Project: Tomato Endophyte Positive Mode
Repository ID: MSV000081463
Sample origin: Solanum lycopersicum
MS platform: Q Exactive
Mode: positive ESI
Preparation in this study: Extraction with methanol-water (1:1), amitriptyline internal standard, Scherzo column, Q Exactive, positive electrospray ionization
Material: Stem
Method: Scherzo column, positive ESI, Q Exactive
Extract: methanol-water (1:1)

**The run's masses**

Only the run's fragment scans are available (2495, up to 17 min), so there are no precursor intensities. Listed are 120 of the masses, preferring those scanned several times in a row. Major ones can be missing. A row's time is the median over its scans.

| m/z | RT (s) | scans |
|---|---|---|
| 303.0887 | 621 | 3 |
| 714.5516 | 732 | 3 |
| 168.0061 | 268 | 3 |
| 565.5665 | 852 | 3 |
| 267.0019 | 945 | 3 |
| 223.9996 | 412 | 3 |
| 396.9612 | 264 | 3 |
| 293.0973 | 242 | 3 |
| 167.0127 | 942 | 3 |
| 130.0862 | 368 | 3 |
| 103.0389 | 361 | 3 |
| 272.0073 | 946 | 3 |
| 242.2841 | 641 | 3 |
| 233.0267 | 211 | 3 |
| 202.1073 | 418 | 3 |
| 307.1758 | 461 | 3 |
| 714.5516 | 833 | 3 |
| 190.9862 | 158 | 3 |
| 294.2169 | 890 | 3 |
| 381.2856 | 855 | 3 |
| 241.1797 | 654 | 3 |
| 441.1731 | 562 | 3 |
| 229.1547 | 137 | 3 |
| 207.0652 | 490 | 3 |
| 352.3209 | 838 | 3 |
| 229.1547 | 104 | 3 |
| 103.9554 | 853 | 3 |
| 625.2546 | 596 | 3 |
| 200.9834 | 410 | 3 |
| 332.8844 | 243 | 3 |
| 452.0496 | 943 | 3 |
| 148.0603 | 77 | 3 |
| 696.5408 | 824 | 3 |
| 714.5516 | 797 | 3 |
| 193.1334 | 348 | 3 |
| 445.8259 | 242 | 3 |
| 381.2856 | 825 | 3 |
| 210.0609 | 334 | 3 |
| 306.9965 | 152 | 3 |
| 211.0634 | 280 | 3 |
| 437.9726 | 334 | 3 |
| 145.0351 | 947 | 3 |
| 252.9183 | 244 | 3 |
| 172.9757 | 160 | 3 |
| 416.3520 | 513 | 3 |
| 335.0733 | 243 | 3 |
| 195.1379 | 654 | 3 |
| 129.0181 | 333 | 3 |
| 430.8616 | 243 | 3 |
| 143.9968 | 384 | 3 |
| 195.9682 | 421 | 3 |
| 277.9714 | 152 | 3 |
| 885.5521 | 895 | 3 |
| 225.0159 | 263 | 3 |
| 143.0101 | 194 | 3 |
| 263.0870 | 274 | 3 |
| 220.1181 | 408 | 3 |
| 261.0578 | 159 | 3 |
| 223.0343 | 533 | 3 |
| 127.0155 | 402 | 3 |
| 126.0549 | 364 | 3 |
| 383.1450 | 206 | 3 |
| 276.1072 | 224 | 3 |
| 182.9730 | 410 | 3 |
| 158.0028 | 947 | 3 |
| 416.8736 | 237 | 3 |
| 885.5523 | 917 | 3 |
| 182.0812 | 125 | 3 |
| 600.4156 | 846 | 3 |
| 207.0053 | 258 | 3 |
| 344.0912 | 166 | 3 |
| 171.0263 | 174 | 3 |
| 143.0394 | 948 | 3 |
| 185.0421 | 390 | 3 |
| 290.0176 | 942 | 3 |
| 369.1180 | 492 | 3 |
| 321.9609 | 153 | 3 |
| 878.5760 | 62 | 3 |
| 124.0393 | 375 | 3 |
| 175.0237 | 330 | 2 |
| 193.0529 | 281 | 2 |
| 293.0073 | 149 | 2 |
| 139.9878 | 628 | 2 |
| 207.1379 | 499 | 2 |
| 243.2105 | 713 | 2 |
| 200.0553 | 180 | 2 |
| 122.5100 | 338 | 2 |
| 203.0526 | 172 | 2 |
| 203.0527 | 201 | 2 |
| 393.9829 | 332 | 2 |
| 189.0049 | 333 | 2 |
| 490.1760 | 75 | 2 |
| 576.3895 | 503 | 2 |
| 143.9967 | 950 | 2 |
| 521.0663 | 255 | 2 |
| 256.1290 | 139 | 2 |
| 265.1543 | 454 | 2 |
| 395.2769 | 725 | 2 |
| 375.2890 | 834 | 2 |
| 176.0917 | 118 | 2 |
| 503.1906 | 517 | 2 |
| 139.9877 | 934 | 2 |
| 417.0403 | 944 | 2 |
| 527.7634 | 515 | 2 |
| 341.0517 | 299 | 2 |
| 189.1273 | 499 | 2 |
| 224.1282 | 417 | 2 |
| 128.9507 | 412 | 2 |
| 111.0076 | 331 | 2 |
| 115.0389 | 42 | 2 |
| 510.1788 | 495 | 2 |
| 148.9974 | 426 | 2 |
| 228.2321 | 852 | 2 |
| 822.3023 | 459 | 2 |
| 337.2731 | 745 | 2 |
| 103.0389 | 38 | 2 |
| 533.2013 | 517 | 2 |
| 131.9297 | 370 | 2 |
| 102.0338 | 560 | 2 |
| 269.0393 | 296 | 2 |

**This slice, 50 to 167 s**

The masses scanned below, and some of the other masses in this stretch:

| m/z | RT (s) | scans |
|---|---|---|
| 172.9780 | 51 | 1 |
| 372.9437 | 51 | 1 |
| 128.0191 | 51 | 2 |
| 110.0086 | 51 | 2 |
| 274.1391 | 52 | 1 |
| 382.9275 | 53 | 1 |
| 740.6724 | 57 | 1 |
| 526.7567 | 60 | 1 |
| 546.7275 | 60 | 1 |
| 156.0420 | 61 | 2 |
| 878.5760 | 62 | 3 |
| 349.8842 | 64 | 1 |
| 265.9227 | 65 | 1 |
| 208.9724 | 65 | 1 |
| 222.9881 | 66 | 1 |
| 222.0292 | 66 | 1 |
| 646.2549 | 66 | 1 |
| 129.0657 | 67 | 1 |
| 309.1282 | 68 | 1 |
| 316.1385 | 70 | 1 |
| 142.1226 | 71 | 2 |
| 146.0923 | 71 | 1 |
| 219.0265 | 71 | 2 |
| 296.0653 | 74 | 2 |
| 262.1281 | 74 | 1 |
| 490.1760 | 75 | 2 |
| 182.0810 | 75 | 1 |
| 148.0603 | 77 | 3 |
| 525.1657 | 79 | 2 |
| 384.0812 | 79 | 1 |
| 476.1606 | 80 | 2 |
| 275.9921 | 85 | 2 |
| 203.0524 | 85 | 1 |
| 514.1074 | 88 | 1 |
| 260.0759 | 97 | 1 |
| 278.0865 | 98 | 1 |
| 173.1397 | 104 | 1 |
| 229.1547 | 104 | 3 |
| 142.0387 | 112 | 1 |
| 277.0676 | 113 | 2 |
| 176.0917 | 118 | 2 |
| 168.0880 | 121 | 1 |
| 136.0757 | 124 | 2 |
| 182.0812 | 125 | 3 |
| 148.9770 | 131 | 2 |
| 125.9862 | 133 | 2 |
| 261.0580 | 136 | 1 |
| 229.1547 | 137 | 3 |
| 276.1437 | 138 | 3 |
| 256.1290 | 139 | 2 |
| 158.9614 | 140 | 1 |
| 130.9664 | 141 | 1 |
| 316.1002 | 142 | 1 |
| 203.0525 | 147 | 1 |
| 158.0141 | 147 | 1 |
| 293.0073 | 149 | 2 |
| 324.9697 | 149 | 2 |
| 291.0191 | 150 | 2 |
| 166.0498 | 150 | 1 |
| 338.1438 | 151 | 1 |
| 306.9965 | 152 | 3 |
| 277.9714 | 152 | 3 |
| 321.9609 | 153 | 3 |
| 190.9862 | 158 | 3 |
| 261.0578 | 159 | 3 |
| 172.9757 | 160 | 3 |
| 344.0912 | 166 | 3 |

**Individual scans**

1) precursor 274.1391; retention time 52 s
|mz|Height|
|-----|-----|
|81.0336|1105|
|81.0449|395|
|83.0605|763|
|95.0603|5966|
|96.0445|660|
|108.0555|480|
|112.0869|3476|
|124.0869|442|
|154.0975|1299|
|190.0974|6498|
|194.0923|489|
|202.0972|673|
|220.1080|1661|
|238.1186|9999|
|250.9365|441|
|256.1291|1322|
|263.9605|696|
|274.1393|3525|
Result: Likely formula C11H19N3O5 ([M+H]+, ion C11H20N3O5+). Confidence 0.99.
Peak formulas, by exact mass:
- m/z 274.1393 C11H20N3O5+ (precursor)
- m/z 256.1291 C11H18N3O4+
- m/z 238.1186 C11H16N3O3+
- m/z 220.1080 C11H14N3O2+
- m/z 202.0972 C11H12N3O+
- m/z 194.0923 C9H12N3O2+
- m/z 190.0974 C10H12N3O+
- m/z 154.0975 C7H12N3O+
- m/z 124.0869 C6H10N3+
- m/z 112.0869 C5H10N3+
- m/z 108.0555 C5H6N3+
- m/z 96.0445 C5H6NO+
- m/z 95.0603 C5H7N2+
- m/z 83.0605 C4H7N2+
- m/z 81.0336 C5H5O+
Candidates for C11H19N3O5 [M+H]+, with the chance of each:
- O=CC(NCCc1c[nH]cn1)C(O)C(O)C(O)CO (in silico): 8%
- O=C(CNCCc1cnc[nH]1)C(O)C(O)C(O)CO (in silico): 5%
- not listed: 87%

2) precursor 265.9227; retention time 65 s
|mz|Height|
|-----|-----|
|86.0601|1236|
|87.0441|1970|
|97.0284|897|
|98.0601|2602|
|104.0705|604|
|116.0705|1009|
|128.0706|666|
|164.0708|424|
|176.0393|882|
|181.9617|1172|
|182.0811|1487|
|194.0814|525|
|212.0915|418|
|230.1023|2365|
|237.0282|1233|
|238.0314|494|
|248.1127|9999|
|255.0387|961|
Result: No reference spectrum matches. No formula scored well.

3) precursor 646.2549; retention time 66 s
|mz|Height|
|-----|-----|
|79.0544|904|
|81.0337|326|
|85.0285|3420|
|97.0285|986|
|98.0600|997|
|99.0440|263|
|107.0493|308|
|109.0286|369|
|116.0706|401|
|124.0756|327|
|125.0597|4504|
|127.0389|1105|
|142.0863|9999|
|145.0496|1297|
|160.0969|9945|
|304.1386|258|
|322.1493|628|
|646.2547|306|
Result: Ion formula C25H44NO18+; adduct and structure open. Confidence 0.94. Class: Organooxygen compounds.
Peak formulas, by exact mass:
- m/z 646.2547 C25H44NO18+ (precursor)
- m/z 322.1493 C13H24NO8+
- m/z 160.0969 C7H14NO3+
- m/z 145.0496 C6H9O4+
- m/z 142.0863 C7H12NO2+
- m/z 127.0389 C6H7O3+
- m/z 125.0597 C7H9O2+
- m/z 116.0706 C5H10NO2+
- m/z 98.0600 C5H8NO+
- m/z 97.0285 C5H5O2+
- m/z 85.0285 C4H5O2+
- m/z 79.0544 C6H7+

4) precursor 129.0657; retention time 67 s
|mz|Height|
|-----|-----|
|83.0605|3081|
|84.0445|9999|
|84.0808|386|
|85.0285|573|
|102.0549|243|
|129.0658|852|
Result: Ion formula C5H9N2O2+; adduct and structure open. Confidence 1.00. Class: Carboxylic acids and derivatives.
Peak formulas, by exact mass:
- m/z 129.0658 C5H9N2O2+ (precursor)
- m/z 85.0285 C4H5O2+
- m/z 84.0445 C4H6NO+
- m/z 83.0605 C4H7N2+

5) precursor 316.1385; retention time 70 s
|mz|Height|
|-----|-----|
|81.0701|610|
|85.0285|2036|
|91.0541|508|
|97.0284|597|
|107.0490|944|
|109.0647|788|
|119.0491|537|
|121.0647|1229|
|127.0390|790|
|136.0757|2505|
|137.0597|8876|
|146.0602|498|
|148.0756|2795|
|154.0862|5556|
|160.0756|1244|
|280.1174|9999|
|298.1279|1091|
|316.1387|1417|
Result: Likely formula C14H21NO7 ([M+H]+, ion C14H22NO7+). Confidence 0.98.
Peak formulas, by exact mass:
- m/z 316.1387 C14H22NO7+ (precursor)
- m/z 298.1279 C14H20NO6+
- m/z 280.1174 C14H18NO5+
- m/z 160.0756 C10H10NO+
- m/z 154.0862 C8H12NO2+
- m/z 148.0756 C9H10NO+
- m/z 146.0602 C9H8NO+
- m/z 137.0597 C8H9O2+
- m/z 136.0757 C8H10NO+
- m/z 127.0390 C6H7O3+
- m/z 121.0647 C8H9O+
- m/z 119.0491 C8H7O+
- m/z 109.0647 C7H9O+
- m/z 107.0490 C7H7O+
- m/z 97.0284 C5H5O2+
- m/z 91.0541 C7H7+
- m/z 85.0285 C4H5O2+
- m/z 81.0701 C6H9+
Candidates for C14H21NO7 [M+H]+, with the chance of each:
- Oc1ccc(C(O)CNCC2(O)OCC(O)C(O)C2O)cc1 (in silico): 6%
- OCC1OC(O)(CNCC(O)c2ccc(O)cc2)C(O)C1O (in silico): 5%
- not listed: 89%

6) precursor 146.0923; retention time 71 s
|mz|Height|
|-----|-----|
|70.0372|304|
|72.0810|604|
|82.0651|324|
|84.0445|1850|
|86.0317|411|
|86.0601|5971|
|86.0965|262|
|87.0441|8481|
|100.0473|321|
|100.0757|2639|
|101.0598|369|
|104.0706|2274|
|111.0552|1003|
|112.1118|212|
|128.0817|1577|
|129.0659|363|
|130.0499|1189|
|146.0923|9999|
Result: [M+H]+ of C5H11N3O2. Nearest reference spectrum 4-guanidinobutanoic acid, C(CNC(=N)N)CC(=O)O; the fit is partial, so an isomer is as likely. Class: Organic acids and derivatives / Carboxylic acids and derivatives.
Peak formulas, by exact mass:
- m/z 146.0923 C5H12N3O2+ (precursor)
- m/z 129.0659 C5H9N2O2+
- m/z 128.0817 C5H10N3O+
- m/z 111.0552 C5H7N2O+
- m/z 104.0706 C4H10NO2+
- m/z 87.0441 C4H7O2+
- m/z 86.0601 C4H8NO+

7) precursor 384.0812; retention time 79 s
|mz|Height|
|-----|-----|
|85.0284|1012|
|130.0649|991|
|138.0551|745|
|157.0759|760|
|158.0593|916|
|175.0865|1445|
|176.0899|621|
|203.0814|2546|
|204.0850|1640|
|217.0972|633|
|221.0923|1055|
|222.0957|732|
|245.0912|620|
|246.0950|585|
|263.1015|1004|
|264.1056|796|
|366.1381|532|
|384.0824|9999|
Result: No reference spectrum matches. No formula scored well. Small ions: 157.0759 C10H9N2+, 138.0551 C7H8NO2+, 130.0649 C9H8N+, 85.0284 C4H5O2+. Possible markers: 130.0649 (indole methylene).

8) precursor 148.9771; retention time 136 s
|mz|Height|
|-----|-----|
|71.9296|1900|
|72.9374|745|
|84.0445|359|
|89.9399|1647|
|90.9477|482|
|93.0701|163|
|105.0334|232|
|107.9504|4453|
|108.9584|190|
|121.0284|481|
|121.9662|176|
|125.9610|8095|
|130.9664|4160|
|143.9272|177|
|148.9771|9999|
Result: Probably not a sample metabolite as such: iron adduct ion, FeC2H7NO3+. Confidence 0.97.

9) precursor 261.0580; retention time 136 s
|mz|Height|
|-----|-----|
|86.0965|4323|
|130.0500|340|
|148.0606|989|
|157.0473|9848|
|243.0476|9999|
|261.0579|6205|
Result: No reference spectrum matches. No formula scored well. Precursor loses H2O to 243.0476.

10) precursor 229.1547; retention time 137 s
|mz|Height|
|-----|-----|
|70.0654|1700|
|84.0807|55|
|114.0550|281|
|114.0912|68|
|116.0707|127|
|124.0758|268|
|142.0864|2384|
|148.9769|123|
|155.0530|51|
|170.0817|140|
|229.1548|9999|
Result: Tentatively Tmap, CC(C(=O)N1CCCC1C(=O)[O-])[N+](C)(C)C (C11H21N2O3, [M]+). Confidence 0.69. Class: Carboxylic acids and derivatives.
Peak formulas, by exact mass:
- m/z 229.1548 C11H21N2O3+ (precursor)
- m/z 170.0817 C8H12NO3+
- m/z 142.0864 C7H12NO2+
- m/z 124.0758 C7H10NO+
- m/z 116.0707 C5H10NO2+
- m/z 114.0550 C5H8NO2+
- m/z 70.0654 C4H8N+
Candidates for C11H20N2O3 [M]+, with the chance of each:
- Tmap, CC(C(=O)N1CCCC1C(=O)[O-])[N+](C)(C)C: 69%
- not listed: 31%

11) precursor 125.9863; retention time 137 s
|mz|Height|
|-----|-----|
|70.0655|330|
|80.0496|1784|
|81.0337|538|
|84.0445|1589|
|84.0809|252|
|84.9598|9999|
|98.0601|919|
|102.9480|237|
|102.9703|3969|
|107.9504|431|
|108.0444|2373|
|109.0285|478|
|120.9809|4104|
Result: Probably not a sample metabolite as such: calcium adduct ion, CaC3H4NO2+. Confidence 0.65.

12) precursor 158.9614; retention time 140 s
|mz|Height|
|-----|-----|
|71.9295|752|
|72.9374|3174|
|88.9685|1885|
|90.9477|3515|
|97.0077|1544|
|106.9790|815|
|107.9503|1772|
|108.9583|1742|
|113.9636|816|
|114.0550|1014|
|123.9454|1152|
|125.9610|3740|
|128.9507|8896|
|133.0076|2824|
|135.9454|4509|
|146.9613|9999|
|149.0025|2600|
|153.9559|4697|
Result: Likely salt cluster ion. Confidence 0.80.

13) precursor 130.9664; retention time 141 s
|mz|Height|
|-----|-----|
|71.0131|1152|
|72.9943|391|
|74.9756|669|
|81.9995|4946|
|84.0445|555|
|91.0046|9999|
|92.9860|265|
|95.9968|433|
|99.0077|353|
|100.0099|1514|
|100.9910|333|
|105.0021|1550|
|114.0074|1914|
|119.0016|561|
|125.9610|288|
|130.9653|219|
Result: Probably not a sample metabolite as such: iron adduct ion, FeC2H5NO2+. A better scan would help confirm this. Confidence 0.95.

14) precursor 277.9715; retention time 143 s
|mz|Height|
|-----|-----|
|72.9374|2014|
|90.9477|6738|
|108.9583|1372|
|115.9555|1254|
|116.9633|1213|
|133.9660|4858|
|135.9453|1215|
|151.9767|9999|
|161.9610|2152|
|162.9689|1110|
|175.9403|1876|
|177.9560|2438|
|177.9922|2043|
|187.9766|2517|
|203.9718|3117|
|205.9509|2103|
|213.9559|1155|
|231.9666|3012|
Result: Likely inorganic or metal-containing ion. Confidence 0.80.

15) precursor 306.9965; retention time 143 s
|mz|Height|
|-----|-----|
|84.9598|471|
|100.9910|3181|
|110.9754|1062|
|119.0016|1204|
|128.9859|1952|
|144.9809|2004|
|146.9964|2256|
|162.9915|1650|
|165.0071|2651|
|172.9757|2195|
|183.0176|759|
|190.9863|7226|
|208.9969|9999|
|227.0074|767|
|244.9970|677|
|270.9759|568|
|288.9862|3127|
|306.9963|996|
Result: Probably not a sample metabolite as such: calcium adduct ion, CaC8H11O10+. Confidence 0.92.

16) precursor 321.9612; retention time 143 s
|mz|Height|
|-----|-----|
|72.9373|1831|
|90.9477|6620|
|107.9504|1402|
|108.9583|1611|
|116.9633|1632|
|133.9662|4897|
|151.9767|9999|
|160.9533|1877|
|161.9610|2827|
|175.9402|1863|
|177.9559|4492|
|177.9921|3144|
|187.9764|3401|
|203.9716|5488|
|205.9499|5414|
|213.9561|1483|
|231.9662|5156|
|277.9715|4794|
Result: Likely inorganic or metal-containing ion. Confidence 0.80.

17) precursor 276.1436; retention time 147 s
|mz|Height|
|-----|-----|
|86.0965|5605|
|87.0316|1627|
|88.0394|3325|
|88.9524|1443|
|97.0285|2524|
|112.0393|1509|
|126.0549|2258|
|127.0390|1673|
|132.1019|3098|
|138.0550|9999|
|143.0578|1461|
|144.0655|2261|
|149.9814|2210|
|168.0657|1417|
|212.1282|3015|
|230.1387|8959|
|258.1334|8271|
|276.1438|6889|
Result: Tentative composition C12H22NO6+. Confidence 0.74.
Peak formulas, by exact mass:
- m/z 276.1438 C12H22NO6+ (precursor)
- m/z 258.1334 C12H20NO5+
- m/z 230.1387 C11H20NO4+
- m/z 212.1282 C11H18NO3+
- m/z 144.0655 C6H10NO3+
- m/z 138.0550 C7H8NO2+
- m/z 132.1019 C6H14NO2+
- m/z 127.0390 C6H7O3+
- m/z 126.0549 C6H8NO2+
- m/z 112.0393 C5H6NO2+
- m/z 97.0285 C5H5O2+
- m/z 88.0394 C3H6NO2+
- m/z 86.0965 C5H12N+
Candidates for C12H23NO7 [M+H-H2O]+, with the chance of each:
- CC(C)CC(NCC(=O)C(O)C(O)C(O)CO)C(=O)O: 14%
- not listed: 86%

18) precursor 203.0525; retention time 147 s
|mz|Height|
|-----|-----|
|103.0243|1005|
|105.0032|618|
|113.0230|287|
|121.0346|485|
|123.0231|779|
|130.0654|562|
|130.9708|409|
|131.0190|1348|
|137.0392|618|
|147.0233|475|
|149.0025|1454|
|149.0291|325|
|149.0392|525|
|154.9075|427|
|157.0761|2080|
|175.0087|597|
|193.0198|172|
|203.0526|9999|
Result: Tentative composition C6H12NaO6+. A better scan would help confirm this.

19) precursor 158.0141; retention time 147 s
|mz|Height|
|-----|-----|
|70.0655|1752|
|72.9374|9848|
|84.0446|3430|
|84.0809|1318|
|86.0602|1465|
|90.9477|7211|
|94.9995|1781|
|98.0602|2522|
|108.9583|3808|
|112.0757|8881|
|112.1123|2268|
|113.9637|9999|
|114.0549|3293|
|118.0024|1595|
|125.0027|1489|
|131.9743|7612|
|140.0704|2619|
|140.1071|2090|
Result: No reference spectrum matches. No formula scored well. Small ions: 84.0446 C4H6NO+. Possible markers: 84.0446 (glutamate or glutamine fragment).

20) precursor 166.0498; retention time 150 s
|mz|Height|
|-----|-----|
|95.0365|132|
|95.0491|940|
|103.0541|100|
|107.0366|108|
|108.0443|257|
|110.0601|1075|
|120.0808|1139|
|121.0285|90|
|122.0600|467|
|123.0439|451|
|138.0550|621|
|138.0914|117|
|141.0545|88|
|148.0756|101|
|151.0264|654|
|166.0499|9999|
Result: Likely formula C8H7NO3 ([M+H]+, ion C8H8NO3+). Confidence 0.87.
Peak formulas, by exact mass:
- m/z 166.0499 C8H8NO3+ (precursor)
- m/z 151.0264 C7H5NO3+•
- m/z 138.0550 C7H8NO2+
- m/z 123.0439 C7H7O2+
- m/z 122.0600 C7H8NO+
- m/z 121.0285 C7H5O2+
- m/z 110.0601 C6H8NO+
- m/z 108.0443 C6H6NO+
- m/z 95.0491 C6H7O+
- m/z 95.0365 C5H5NO+•
Candidates for C8H7NO3 [M+H]+, with the chance of each:
- Coixol, COc1ccc2nc(O)oc2c1: 45%
- 5-methoxy-3H-1,3-benzoxazol-2-one, COc1ccc2oc(=O)[nH]c2c1: 11%
- not listed: 44%

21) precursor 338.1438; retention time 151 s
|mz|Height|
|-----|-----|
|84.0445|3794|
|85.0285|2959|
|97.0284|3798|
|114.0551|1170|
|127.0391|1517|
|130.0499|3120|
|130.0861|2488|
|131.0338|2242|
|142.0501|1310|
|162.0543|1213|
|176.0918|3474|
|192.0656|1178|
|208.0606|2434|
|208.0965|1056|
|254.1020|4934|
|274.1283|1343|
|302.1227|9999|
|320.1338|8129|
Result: Likely formula C13H23NO9 ([M+H]+, ion C13H24NO9+). Confidence 0.99. Class: Carboxylic acids and derivatives.
Peak formulas, by exact mass:
- m/z 320.1338 C13H22NO8+
- m/z 302.1227 C13H20NO7+
- m/z 274.1283 C12H20NO6+
- m/z 254.1020 C12H16NO5+
- m/z 208.0965 C11H14NO3+
- m/z 208.0606 C10H10NO4+
- m/z 192.0656 C10H10NO3+
- m/z 176.0918 C7H14NO4+
- m/z 162.0543 C9H8NO2+
- m/z 142.0501 C6H8NO3+
- m/z 131.0338 C5H7O4+
- m/z 130.0861 C6H12NO2+
- m/z 130.0499 C5H8NO3+
- m/z 127.0391 C6H7O3+
- m/z 114.0551 C5H8NO2+
- m/z 97.0284 C5H5O2+
- m/z 85.0285 C4H5O2+
- m/z 84.0445 C4H6NO+
Candidates for C13H23NO9 [M+H]+, with the chance of each:
- CCOC(=O)CCC(NCC(=O)C(O)C(O)C(O)CO)C(=O)O (in silico): 15%
- not listed: 85%

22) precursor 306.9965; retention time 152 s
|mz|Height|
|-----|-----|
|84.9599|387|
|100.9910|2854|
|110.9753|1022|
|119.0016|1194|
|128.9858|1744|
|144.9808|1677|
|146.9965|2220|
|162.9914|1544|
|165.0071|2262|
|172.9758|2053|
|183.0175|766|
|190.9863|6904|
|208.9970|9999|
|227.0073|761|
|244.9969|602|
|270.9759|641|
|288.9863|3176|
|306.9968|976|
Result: Probably not a sample metabolite as such: calcium adduct ion, CaC8H11O10+. Confidence 0.92.

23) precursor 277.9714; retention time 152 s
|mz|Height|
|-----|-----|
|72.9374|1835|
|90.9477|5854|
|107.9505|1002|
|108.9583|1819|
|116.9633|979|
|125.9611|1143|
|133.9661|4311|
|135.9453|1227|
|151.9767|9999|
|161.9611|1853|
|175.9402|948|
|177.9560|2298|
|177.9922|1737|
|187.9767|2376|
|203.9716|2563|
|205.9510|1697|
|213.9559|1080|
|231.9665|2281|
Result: Likely inorganic or metal-containing ion. Confidence 0.80.

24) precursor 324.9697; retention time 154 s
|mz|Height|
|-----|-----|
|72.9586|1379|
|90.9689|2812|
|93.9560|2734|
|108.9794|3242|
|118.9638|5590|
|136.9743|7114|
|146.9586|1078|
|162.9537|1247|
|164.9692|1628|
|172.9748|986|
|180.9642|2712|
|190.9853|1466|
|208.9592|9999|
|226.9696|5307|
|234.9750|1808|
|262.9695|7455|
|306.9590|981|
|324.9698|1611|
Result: Likely inorganic or metal-containing ion. Confidence 0.80.

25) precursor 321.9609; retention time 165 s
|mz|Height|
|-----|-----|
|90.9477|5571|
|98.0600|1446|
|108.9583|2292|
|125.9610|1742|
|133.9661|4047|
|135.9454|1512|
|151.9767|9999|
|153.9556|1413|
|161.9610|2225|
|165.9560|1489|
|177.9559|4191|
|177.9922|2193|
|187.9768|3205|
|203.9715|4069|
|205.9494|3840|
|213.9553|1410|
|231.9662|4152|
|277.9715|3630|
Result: Likely inorganic or metal-containing ion. Confidence 0.80.

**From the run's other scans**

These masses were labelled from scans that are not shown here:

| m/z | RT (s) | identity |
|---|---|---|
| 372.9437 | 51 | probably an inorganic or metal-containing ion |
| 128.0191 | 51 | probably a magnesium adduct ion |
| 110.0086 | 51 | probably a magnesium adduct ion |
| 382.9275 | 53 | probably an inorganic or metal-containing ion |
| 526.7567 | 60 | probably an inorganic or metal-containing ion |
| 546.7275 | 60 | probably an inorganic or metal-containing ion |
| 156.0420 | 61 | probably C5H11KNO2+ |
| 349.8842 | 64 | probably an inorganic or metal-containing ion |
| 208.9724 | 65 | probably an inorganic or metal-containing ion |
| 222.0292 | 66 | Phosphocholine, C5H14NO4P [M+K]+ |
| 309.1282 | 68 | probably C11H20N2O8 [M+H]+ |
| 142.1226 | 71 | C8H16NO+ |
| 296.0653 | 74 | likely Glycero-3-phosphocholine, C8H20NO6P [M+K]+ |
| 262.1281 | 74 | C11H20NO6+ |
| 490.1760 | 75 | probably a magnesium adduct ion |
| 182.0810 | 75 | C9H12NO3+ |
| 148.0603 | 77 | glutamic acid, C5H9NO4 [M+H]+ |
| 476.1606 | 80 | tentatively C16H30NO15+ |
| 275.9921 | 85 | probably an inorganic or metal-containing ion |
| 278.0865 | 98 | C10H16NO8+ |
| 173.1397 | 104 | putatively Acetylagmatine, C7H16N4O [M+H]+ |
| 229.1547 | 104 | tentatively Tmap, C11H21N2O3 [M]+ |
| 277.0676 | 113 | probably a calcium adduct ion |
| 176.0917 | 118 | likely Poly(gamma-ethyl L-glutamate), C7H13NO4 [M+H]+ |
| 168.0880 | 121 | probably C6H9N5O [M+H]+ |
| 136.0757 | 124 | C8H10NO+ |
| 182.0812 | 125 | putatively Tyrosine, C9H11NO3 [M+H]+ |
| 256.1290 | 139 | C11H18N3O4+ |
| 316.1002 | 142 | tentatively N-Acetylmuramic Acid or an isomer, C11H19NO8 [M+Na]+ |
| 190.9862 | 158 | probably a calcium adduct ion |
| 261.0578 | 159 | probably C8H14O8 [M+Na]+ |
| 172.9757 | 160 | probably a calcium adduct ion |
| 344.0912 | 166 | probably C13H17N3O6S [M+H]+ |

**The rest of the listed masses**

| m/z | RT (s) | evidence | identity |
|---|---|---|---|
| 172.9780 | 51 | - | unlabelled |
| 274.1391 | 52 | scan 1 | probably C11H19N3O5 [M+H]+ |
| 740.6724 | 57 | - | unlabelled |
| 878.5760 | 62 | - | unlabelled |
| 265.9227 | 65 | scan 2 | unlabelled |
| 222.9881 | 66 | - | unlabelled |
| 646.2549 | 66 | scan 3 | C25H44NO18+ |
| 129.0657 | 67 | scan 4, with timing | probably [M+H-NH3]+ of the molecule that gives 146.0923 (tentatively 4-guanidinobutanoic acid or an isomer) |
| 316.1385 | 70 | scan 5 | probably C14H21NO7 [M+H]+ |
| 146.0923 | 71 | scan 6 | tentatively 4-guanidinobutanoic acid or an isomer, C5H11N3O2 [M+H]+ |
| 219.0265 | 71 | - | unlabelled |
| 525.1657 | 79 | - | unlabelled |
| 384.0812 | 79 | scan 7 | unlabelled |
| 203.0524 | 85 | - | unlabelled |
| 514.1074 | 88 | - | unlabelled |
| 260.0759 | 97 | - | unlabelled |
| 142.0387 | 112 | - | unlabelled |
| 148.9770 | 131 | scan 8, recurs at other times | probably an iron adduct ion (perhaps background, or a peak's tail) |
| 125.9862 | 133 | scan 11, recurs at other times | probably a calcium adduct ion (perhaps background, or a peak's tail) |
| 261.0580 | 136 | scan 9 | unlabelled |
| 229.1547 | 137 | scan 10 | tentatively Tmap, C11H21N2O3 [M]+ |
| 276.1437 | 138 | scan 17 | tentatively C12H22NO6+ |
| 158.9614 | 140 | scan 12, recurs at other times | probably a salt cluster ion (perhaps background, or a peak's tail) |
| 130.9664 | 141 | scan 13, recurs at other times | probably an iron adduct ion (perhaps background, or a peak's tail) |
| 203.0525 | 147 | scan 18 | tentatively C6H12NaO6+ |
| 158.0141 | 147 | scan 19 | unlabelled |
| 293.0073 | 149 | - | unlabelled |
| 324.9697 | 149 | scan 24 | probably an inorganic or metal-containing ion |
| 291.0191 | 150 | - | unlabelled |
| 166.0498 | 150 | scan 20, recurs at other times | probably C8H7NO3 [M+H]+ (perhaps background, or a peak's tail) |
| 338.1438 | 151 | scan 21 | probably C13H23NO9 [M+H]+ |
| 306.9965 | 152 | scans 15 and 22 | probably a calcium adduct ion |
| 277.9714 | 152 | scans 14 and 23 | probably an inorganic or metal-containing ion |
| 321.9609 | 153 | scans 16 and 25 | probably an inorganic or metal-containing ion |

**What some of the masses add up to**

- At 71 s, 2 masses probably come from one molecule, tentatively 4-guanidinobutanoic acid or an isomer (C5H11N3O2): 146.0923 [M+H]+ and 129.0657 [M+H-NH3]+.